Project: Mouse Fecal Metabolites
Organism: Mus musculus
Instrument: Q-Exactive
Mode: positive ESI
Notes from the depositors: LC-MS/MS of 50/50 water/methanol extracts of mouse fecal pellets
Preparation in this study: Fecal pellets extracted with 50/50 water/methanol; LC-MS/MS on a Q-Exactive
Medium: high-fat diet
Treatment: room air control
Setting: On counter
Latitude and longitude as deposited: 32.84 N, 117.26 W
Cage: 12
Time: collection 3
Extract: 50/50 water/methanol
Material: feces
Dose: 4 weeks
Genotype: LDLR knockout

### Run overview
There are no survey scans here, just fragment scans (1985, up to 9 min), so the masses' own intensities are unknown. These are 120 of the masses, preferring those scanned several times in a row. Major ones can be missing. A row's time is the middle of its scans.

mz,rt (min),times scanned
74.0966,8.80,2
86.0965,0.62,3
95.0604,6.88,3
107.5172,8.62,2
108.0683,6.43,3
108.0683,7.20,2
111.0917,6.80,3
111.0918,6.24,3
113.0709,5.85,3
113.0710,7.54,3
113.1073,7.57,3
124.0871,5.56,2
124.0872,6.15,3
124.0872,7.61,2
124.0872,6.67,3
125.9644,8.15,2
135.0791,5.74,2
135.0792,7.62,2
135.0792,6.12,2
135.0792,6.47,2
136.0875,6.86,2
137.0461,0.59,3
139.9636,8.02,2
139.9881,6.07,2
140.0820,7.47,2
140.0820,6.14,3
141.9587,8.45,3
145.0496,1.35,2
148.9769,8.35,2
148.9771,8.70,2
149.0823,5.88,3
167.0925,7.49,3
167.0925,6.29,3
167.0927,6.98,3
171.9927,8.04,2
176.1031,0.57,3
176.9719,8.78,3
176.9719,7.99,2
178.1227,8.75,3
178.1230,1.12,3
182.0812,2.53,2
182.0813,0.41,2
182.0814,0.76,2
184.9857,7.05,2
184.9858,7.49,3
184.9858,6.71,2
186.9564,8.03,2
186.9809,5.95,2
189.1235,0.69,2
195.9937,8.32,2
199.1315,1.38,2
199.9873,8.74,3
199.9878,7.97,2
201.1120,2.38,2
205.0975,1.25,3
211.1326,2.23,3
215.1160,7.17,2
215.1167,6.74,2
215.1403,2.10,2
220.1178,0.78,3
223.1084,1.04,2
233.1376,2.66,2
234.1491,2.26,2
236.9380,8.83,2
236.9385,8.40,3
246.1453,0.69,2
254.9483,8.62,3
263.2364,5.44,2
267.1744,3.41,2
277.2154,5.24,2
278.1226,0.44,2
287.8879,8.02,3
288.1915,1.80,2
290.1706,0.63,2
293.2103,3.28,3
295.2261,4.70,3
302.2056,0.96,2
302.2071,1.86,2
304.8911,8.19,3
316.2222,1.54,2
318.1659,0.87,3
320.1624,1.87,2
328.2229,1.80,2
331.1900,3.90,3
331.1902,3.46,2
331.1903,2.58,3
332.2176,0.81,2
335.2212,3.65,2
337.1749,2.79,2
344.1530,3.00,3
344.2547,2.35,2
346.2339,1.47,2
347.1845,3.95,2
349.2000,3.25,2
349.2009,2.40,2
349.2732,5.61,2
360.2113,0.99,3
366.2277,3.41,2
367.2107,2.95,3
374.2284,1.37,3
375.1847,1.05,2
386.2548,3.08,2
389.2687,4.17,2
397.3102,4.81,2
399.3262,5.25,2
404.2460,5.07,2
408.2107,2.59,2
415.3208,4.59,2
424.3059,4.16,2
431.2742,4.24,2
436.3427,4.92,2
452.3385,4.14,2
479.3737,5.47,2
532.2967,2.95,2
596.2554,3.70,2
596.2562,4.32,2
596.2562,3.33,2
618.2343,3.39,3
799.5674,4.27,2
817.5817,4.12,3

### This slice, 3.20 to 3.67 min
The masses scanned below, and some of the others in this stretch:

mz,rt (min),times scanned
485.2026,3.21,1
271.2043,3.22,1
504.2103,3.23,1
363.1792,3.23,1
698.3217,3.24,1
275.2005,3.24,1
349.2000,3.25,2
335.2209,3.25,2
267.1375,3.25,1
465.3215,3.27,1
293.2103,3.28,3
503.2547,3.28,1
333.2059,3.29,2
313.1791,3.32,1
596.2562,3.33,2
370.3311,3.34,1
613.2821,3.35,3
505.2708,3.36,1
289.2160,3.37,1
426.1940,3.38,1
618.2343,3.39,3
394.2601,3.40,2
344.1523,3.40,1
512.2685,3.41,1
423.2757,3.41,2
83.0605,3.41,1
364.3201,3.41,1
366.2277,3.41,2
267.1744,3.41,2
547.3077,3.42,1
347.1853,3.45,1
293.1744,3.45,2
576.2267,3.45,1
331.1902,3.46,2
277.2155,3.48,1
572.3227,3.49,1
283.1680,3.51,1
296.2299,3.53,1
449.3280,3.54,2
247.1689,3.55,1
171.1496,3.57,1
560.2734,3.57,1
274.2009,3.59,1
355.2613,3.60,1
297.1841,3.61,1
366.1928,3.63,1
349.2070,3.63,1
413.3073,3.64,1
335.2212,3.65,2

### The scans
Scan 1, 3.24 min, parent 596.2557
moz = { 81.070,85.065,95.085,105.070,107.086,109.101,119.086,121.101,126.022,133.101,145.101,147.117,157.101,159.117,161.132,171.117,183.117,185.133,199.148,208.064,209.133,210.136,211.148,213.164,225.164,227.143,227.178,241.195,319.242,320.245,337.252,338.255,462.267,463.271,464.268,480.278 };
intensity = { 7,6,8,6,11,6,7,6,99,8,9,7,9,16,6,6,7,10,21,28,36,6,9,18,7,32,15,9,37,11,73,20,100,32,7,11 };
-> [M+H]+ of C26H45NO10S2; a weak lead is 3-Sulfocholyltaurine, CC(CCC(=O)NCCS(=O)(=O)O)C1CCC2C3C(O)CC4CC(OS(=O)(=O)O)CCC4(C)C3CC(O)C12C or something close to it. Estimated probability 0.52. Likely class: Steroids and steroid derivatives.
Fragment ions: 81.070 C6H9+; 85.065 C5H9O+; 95.085 C7H11+; 105.070 C8H9+; 107.086 C8H11+; 109.101 C8H13+; 119.086 C9H11+; 121.101 C9H13+; 126.022 C2H8NO3S+; 133.101 C10H13+; 145.101 C11H13+; 147.117 C11H15+; 157.101 C12H13+; 159.117 C12H15+; 161.132 C12H17+; 171.117 C13H15+; 183.117 C14H15+; 185.133 C14H17+; 199.148 C15H19+; 208.064 C7H14NO4S+; 209.133 C16H17+; 211.148 C16H19+; 213.164 C16H21+; 225.164 C17H21+; 227.143 C16H19O+; 227.178 C17H23+; 241.195 C18H25+; 319.242 C24H31+; 337.252 C24H33O+; 464.268 C22H42NO7S+
Chance of each structure for C26H45NO10S2 [M+H]+: 40% 3-Sulfocholyltaurine, CC(CCC(=O)NCCS(=O)(=O)O)C1CCC2C3C(O)CC4CC(OS(=O)(=O)O)CCC4(C)C3CC(O)C12C; 13% CC(CCC(=O)NCCS(=O)(=O)O)C1CCC2C3C(OS(=O)(=O)O)CC4CC(O)CCC4(C)C3CC(O)C12C; 6% CC(CCC(=O)NCCS(=O)(=O)O)C1CCC2C3C(OS(=O)(=O)O)C(O)C4CC(O)CCC4(C)C3CCC12C; 41% none of these

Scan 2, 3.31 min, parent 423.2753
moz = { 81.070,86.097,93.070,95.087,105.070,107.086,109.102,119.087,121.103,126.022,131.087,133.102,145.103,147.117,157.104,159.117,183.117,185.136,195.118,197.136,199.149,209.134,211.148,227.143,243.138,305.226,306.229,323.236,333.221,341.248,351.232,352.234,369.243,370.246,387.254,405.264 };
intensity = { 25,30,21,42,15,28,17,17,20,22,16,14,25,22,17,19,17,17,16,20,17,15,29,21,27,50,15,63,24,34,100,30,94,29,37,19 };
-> Ranked ion formulas (unconfirmed): C25H35N4O2+, score 0.27. Precursor loses H2O to 405.264, 2 H2O to 387.254, 3 H2O to 369.243. Low-mass fragments fit 159.117 C12H15+, 147.117 C11H15+, 133.102 C10H13+, 107.086 C8H11+, 105.070 C8H9+, 95.087 C7H11+, 93.070 C7H9+, 86.097 C5H12N+, 81.070 C6H9+.

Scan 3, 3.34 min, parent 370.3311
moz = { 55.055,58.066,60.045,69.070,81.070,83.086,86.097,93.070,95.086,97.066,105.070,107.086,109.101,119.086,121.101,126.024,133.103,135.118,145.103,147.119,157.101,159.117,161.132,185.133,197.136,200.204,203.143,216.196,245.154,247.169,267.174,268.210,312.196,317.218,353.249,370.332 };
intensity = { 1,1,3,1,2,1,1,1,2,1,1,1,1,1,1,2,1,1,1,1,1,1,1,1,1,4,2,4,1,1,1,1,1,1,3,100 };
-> Ion formula probably C22H44NO3+. Estimated probability 0.59.
Fragment ions: 55.055 C4H7+; 58.066 C3H8N+; 60.045 C2H6NO+; 69.070 C5H9+; 81.070 C6H9+; 83.086 C6H11+; 86.097 C5H12N+; 93.070 C7H9+; 95.086 C7H11+; 97.066 C6H9O+; 105.070 C8H9+; 107.086 C8H11+; 109.101 C8H13+; 119.086 C9H11+; 121.101 C9H13+; 135.118 C10H15+; 157.101 C12H13+; 159.117 C12H15+; 161.132 C12H17+; 185.133 C14H17+; 203.143 C14H19O+; 216.196 C12H26NO2+; 370.332 C22H44NO3+ (precursor)

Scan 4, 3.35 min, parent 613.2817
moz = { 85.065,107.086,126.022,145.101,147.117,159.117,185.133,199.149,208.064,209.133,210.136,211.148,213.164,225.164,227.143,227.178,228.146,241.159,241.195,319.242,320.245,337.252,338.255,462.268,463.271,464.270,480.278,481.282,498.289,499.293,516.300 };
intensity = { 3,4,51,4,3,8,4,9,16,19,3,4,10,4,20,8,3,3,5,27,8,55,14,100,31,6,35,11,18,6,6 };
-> [M+NH4]+ of C26H45NO10S2; a weak lead is 3-Sulfocholyltaurine, CC(CCC(=O)NCCS(=O)(=O)O)C1CCC2C3C(O)CC4CC(OS(=O)(=O)O)CCC4(C)C3CC(O)C12C or something close to it. Estimated probability 0.52.
Fragment ions: 107.086 C8H11+; 126.022 C2H8NO3S+; 159.117 C12H15+; 185.133 C14H17+; 199.149 C15H19+; 208.064 C7H14NO4S+; 211.148 C16H19+; 213.164 C16H21+; 225.164 C17H21+; 227.143 C16H19O+; 227.178 C17H23+; 241.195 C18H25+; 498.289 C23H48NO6S2+; 516.300 C26H46NO7S+
Chance of each structure for C26H45NO10S2 [M+NH4]+: 28% 3-Sulfocholyltaurine, CC(CCC(=O)NCCS(=O)(=O)O)C1CCC2C3C(O)CC4CC(OS(=O)(=O)O)CCC4(C)C3CC(O)C12C; 14% CC(CCC(=O)NCCS(=O)(=O)O)C1CCC2C3C(OS(=O)(=O)O)CC4CC(O)CCC4(C)C3CC(O)C12C; 3% CC(CCC(=O)NCCS(=O)(=O)O)C1CCC2C3C(O)CC4CC(O)CCC4(C)C3CC(OS(=O)(=O)O)C12C (in silico); 55% none of these

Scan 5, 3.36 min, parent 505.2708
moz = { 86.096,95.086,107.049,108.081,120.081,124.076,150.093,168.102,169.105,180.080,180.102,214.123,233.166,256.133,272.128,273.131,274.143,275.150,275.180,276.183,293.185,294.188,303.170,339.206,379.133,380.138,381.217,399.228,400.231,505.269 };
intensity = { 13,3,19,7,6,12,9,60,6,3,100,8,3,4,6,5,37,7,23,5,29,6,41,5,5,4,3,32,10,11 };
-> Ion C30H37N2O5+, likely [M+H]+ of C30H36N2O5; structure open. This scan alone may not settle the call. Estimated probability 0.70.
Fragment ions: 86.096 C5H12N+; 107.049 C7H7O+; 108.081 C7H10N+; 120.081 C8H10N+; 124.076 C7H10NO+; 168.102 C9H14NO2+; 180.102 C10H14NO2+; 214.123 C14H16NO+; 272.128 C16H18NO3+; 274.143 C16H20NO3+; 275.180 C21H23+; 293.185 C16H25N2O3+; 303.170 C17H23N2O3+; 339.206 C21H27N2O2+; 399.228 C23H31N2O4+; 505.269 C30H37N2O5+ (precursor)

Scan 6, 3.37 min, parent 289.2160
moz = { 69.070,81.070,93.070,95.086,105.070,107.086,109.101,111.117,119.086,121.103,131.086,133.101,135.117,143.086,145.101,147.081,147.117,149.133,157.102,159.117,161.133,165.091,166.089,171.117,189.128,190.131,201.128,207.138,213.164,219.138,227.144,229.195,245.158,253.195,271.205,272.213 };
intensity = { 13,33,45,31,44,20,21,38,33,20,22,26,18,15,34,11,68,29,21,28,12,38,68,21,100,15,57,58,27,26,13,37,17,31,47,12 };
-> Precursor loses H2O to 271.205, 2 H2O to 253.195, C2H4O2 to 229.195. Low-mass fragments fit 171.117 C13H15+, 161.133 C12H17+, 159.117 C12H15+, 157.102 C12H13+, 149.133 C11H17+, 147.117 C11H15+, 145.101 C11H13+, 143.086 C11H11+, 135.117 C10H15+, 133.101 C10H13+, 131.086 C10H11+, 119.086 C9H11+, 111.117 C8H15+, 109.101 C8H13+, 107.086 C8H11+, 105.070 C8H9+, 95.086 C7H11+, 93.070 C7H9+, 81.070 C6H9+, 69.070 C5H9+.

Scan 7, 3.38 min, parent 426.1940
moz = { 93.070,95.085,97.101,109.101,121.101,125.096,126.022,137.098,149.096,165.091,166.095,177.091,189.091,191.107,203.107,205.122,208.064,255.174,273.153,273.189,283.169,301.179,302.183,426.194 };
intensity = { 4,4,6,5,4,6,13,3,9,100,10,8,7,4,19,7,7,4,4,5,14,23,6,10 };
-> Ion C21H32NO6S+, likely [M+H]+ of C21H31NO6S; structure open. Estimated probability 0.83.
Fragment ions: 93.070 C7H9+; 97.101 C7H13+; 109.101 C8H13+; 121.101 C9H13+; 125.096 C8H13O+; 126.022 C2H8NO3S+; 149.096 C10H13O+; 165.091 C10H13O2+; 177.091 C11H13O2+; 189.091 C12H13O2+; 191.107 C12H15O2+; 203.107 C13H15O2+; 205.122 C13H17O2+; 208.064 C7H14NO4S+; 273.153 C14H25O3S+; 273.189 C15H29O2S+; 283.169 C19H23O2+; 301.179 C19H25O3+; 426.194 C21H32NO6S+ (precursor)

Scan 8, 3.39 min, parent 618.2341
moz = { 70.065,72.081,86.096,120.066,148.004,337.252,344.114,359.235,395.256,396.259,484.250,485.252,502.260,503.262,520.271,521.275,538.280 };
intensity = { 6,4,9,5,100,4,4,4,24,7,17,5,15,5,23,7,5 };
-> Comes out with scan 1, and the two masses fit one molecule, C26H45NO10S2, as [M+H]+ there and [M+Na]+ here. [M+Na]+ of C26H45NO10S2; a weak lead is 3-Sulfocholyltaurine, CC(CCC(=O)NCCS(=O)(=O)O)C1CCC2C3C(O)CC4CC(OS(=O)(=O)O)CCC4(C)C3CC(O)C12C or something close to it. Estimated probability 0.52. Likely class: Steroids and steroid derivatives.
Fragment ions: 70.065 C4H8N+; 86.096 C5H12N+; 120.066 C4H10NO3+; 344.114 C13H23NNaO6S+; 520.271 C26H43NNaO6S+; 538.280 C26H45NNaO7S+
Chance of each structure for C26H45NO10S2 [M+Na]+: 14% 3-Sulfocholyltaurine, CC(CCC(=O)NCCS(=O)(=O)O)C1CCC2C3C(O)CC4CC(OS(=O)(=O)O)CCC4(C)C3CC(O)C12C; 9% CC(CCC(=O)NCCS(=O)(=O)O)C1CCC2C3C(OS(=O)(=O)O)CC4CC(O)CCC4(C)C3CC(O)C12C; 7% CC(CCC(=O)NCCS(=O)(=O)O)C1CCC2C3C(OS(=O)(=O)O)C(O)C4CC(O)CCC4(C)C3CCC12C; 70% none of these

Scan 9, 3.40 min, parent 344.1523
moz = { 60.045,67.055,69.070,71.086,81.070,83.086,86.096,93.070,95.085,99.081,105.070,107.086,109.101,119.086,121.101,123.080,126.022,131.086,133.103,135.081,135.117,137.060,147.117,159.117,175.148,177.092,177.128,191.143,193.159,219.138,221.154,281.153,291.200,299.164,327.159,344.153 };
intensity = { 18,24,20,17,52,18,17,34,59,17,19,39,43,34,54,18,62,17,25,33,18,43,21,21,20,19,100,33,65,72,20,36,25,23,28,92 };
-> Ion formula probably C16H26NO5S+. This scan alone may not settle the call. Estimated probability 0.76.
Fragment ions: 60.045 C2H6NO+; 67.055 C5H7+; 69.070 C5H9+; 71.086 C5H11+; 81.070 C6H9+; 83.086 C6H11+; 86.096 C5H12N+; 93.070 C7H9+; 95.085 C7H11+; 99.081 C6H11O+; 105.070 C8H9+; 107.086 C8H11+; 109.101 C8H13+; 119.086 C9H11+; 121.101 C9H13+; 123.080 C8H11O+; 126.022 C2H8NO3S+; 131.086 C10H11+; 135.081 C9H11O+; 135.117 C10H15+; 137.060 C8H9O2+; 147.117 C11H15+; 159.117 C12H15+; 175.148 C13H19+; 177.092 C11H13O2+; 177.128 C12H17O+; 191.143 C13H19O+; 193.159 C13H21O+; 219.138 C14H19O2+; 221.154 C14H21O2+; 344.153 C16H26NO5S+ (precursor)

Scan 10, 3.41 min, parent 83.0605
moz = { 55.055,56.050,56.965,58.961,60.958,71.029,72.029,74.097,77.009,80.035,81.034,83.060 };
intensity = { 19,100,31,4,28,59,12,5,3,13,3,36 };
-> Composition C4H7N2+; not identified further. This scan alone may not settle the call.

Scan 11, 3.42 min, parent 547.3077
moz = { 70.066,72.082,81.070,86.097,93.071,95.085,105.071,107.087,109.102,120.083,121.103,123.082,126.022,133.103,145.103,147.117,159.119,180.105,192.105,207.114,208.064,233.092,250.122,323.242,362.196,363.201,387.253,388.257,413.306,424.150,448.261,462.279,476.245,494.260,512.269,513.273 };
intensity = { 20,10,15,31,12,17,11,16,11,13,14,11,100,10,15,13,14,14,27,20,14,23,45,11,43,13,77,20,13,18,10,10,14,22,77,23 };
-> Ion formula probably C26H47N2O8S+. Another ion of the same compound would help confirm this. Estimated probability 0.63.
Fragment ions: 70.066 C4H8N+; 72.082 C4H10N+; 81.070 C6H9+; 86.097 C5H12N+; 93.071 C7H9+; 95.085 C7H11+; 105.071 C8H9+; 107.087 C8H11+; 126.022 C2H8NO3S+; 147.117 C11H15+; 180.105 C7H18NO2S+; 192.105 C8H18NO2S+; 207.114 C11H15N2O2+; 208.064 C7H14NO4S+; 233.092 C12H13N2O3+; 250.122 C17H16NO+; 387.253 C24H35O4+; 413.306 C24H45O3S+; 476.245 C26H38NO5S+; 494.260 C26H40NO6S+; 512.269 C26H42NO7S+

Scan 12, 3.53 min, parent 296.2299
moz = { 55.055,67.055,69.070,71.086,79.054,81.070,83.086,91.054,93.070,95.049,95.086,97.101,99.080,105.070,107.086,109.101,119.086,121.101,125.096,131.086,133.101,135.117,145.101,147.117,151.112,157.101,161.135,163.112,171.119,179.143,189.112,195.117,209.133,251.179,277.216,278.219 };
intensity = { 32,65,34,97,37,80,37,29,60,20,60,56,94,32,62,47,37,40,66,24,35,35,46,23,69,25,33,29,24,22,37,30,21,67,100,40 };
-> Composition C18H31O3+; not identified further. What was isolated is the M+1 isotope of that ion. Estimated probability 0.97.

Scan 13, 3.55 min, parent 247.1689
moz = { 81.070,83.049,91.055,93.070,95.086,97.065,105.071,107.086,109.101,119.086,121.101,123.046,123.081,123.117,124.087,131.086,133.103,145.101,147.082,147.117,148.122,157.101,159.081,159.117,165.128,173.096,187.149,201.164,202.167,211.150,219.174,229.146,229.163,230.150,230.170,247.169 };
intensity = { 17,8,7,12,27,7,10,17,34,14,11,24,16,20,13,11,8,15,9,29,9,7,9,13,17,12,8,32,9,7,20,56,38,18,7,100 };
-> Composition C16H23O2+; not identified further. Estimated probability 0.99.
Fragment ions: 81.070 C6H9+; 83.049 C5H7O+; 91.055 C7H7+; 93.070 C7H9+; 95.086 C7H11+; 97.065 C6H9O+; 107.086 C8H11+; 109.101 C8H13+; 119.086 C9H11+; 121.101 C9H13+; 123.081 C8H11O+; 123.117 C9H15+; 131.086 C10H11+; 145.101 C11H13+; 147.117 C11H15+; 157.101 C12H13+; 159.081 C11H11O+; 159.117 C12H15+; 165.128 C11H17O+; 173.096 C12H13O+; 187.149 C14H19+; 201.164 C15H21+; 211.150 C16H19+; 219.174 C15H23O+; 247.169 C16H23O2+ (precursor)

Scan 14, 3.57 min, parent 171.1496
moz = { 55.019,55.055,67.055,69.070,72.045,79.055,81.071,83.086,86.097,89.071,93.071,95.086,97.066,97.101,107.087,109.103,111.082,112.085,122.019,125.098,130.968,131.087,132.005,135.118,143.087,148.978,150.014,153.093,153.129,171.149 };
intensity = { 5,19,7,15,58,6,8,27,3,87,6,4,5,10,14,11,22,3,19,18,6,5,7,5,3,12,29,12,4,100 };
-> [M+H]+ of C9H18N2O; best candidate, uncertain: 3-Cyclohexyl-1,1-dimethylurea, CN(C)C(=O)NC1CCCCC1. Estimated probability 0.60.
Fragment ions: 55.019 C3H3O+; 55.055 C4H7+; 67.055 C5H7+; 69.070 C5H9+; 72.045 C3H6NO+; 79.055 C6H7+; 81.071 C6H9+; 83.086 C6H11+; 89.071 C3H9N2O+; 93.071 C7H9+; 95.086 C7H11+; 97.066 C6H9O+; 97.101 C7H13+; 107.087 C8H11+; 171.149 C9H19N2O+ (precursor)
Chance of each structure for C9H18N2O [M+H]+: 60% 3-Cyclohexyl-1,1-dimethylurea, CN(C)C(=O)NC1CCCCC1; 40% none of these

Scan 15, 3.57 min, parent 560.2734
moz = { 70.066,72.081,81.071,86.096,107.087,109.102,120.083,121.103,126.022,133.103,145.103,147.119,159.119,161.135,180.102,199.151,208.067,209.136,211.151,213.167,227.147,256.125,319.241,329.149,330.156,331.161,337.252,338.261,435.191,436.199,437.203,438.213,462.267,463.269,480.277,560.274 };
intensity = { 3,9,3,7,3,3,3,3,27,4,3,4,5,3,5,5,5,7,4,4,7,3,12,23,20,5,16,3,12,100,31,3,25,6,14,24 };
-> Low-mass fragments fit 86.096 C5H12N+, 72.081 C4H10N+.

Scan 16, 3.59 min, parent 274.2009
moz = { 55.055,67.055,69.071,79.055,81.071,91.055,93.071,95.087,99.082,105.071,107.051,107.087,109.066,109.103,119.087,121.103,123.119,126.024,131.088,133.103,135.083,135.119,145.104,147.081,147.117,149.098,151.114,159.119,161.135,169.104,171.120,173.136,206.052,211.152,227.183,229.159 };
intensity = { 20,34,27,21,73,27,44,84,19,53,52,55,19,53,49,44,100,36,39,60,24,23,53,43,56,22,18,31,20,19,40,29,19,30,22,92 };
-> Ion formula probably C14H28NO4+. This scan alone may not settle the call. Much of the strong signal is not assigned to this ion.

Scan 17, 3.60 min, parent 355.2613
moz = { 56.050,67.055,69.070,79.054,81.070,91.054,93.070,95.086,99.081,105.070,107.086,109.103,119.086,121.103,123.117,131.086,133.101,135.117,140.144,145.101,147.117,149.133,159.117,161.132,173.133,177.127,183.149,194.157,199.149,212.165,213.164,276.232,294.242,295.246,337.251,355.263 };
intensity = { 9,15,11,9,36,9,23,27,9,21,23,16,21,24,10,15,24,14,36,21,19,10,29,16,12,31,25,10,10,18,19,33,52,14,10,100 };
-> Composition C24H35O2+; not identified further. Estimated probability 1.00.
Fragment ions: 67.055 C5H7+; 69.070 C5H9+; 79.054 C6H7+; 81.070 C6H9+; 91.054 C7H7+; 93.070 C7H9+; 95.086 C7H11+; 99.081 C6H11O+; 105.070 C8H9+; 107.086 C8H11+; 119.086 C9H11+; 123.117 C9H15+; 131.086 C10H11+; 133.101 C10H13+; 135.117 C10H15+; 145.101 C11H13+; 147.117 C11H15+; 149.133 C11H17+; 159.117 C12H15+; 161.132 C12H17+; 173.133 C13H17+; 177.127 C12H17O+; 199.149 C15H19+; 213.164 C16H21+; 337.251 C24H33O+; 355.263 C24H35O2+ (precursor)

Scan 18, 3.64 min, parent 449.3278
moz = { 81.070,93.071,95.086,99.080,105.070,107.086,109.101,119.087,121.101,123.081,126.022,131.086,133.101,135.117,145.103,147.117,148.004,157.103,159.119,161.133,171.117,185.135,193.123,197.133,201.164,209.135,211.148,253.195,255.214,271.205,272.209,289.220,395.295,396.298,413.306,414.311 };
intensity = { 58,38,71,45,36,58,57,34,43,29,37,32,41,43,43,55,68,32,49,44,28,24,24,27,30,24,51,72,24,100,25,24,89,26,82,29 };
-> Precursor loses 2 H2O to 413.306, 3 H2O to 395.295. Low-mass fragments fit 171.117 C13H15+, 161.133 C12H17+, 147.117 C11H15+, 135.117 C10H15+, 133.101 C10H13+, 131.086 C10H11+, 121.101 C9H13+, 109.101 C8H13+, 107.086 C8H11+, 105.070 C8H9+, 95.086 C7H11+, 93.071 C7H9+, 81.070 C6H9+.

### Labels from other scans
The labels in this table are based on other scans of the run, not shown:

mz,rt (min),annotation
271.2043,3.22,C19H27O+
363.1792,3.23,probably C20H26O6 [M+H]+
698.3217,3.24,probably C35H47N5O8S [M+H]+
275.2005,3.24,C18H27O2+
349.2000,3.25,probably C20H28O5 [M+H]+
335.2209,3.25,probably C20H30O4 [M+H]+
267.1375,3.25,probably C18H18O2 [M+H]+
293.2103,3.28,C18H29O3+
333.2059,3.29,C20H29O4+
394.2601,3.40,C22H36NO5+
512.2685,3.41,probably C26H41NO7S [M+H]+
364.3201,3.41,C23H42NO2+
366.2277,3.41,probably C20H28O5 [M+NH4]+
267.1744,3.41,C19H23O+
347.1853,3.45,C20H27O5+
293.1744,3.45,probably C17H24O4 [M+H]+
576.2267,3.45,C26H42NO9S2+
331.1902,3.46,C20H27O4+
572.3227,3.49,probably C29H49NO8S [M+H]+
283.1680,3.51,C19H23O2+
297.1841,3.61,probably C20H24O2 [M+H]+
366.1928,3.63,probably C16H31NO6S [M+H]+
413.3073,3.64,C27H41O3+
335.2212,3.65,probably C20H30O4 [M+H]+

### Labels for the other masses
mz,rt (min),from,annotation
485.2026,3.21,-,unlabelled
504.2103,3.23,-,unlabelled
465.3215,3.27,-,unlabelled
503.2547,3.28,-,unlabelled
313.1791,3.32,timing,probably [M+H-2H2O]+ of the molecule that gives 349.2000 (C20H28O5)
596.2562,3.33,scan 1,"tentatively 3-Sulfocholyltaurine or an isomer, C26H45NO10S2 [M+H]+"
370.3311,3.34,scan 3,tentatively C22H44NO3+
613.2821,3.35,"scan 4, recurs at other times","tentatively 3-Sulfocholyltaurine or an isomer, C26H45NO10S2 [M+NH4]+ (perhaps background, or a peak's tail)"
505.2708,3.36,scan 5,probably C30H36N2O5 [M+H]+
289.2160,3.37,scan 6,unlabelled
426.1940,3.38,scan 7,probably C21H31NO6S [M+H]+
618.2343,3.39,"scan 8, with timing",probably [M+Na]+ of the molecule that gives 596.2562 (tentatively 3-Sulfocholyltaurine or an isomer)
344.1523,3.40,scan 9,tentatively C16H26NO5S+
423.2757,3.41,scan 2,unlabelled
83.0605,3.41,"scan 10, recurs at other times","probably C4H7N2+ (perhaps background, or a peak's tail)"
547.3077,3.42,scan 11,tentatively C26H47N2O8S+
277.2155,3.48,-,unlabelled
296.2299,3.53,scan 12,perhaps an isotope peak of C18H31O3+
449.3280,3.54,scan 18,unlabelled
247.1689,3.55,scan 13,C16H23O2+
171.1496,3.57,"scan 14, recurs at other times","tentatively 3-Cyclohexyl-1,1-dimethylurea, C9H18N2O [M+H]+ (perhaps background, or a peak's tail)"
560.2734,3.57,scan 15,unlabelled
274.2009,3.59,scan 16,tentatively C14H28NO4+ (the spectrum may be mixed)
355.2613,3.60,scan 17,C24H35O2+
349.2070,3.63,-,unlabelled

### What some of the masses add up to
- At 3.25 min, 2 masses probably come from one molecule, C20H28O5: 349.2000 [M+H]+ and 313.1791 [M+H-2H2O]+.
- At 3.33 min, 2 masses probably come from one molecule, tentatively 3-Sulfocholyltaurine or an isomer (C26H45NO10S2): 596.2562 [M+H]+ and 618.2343 [M+Na]+.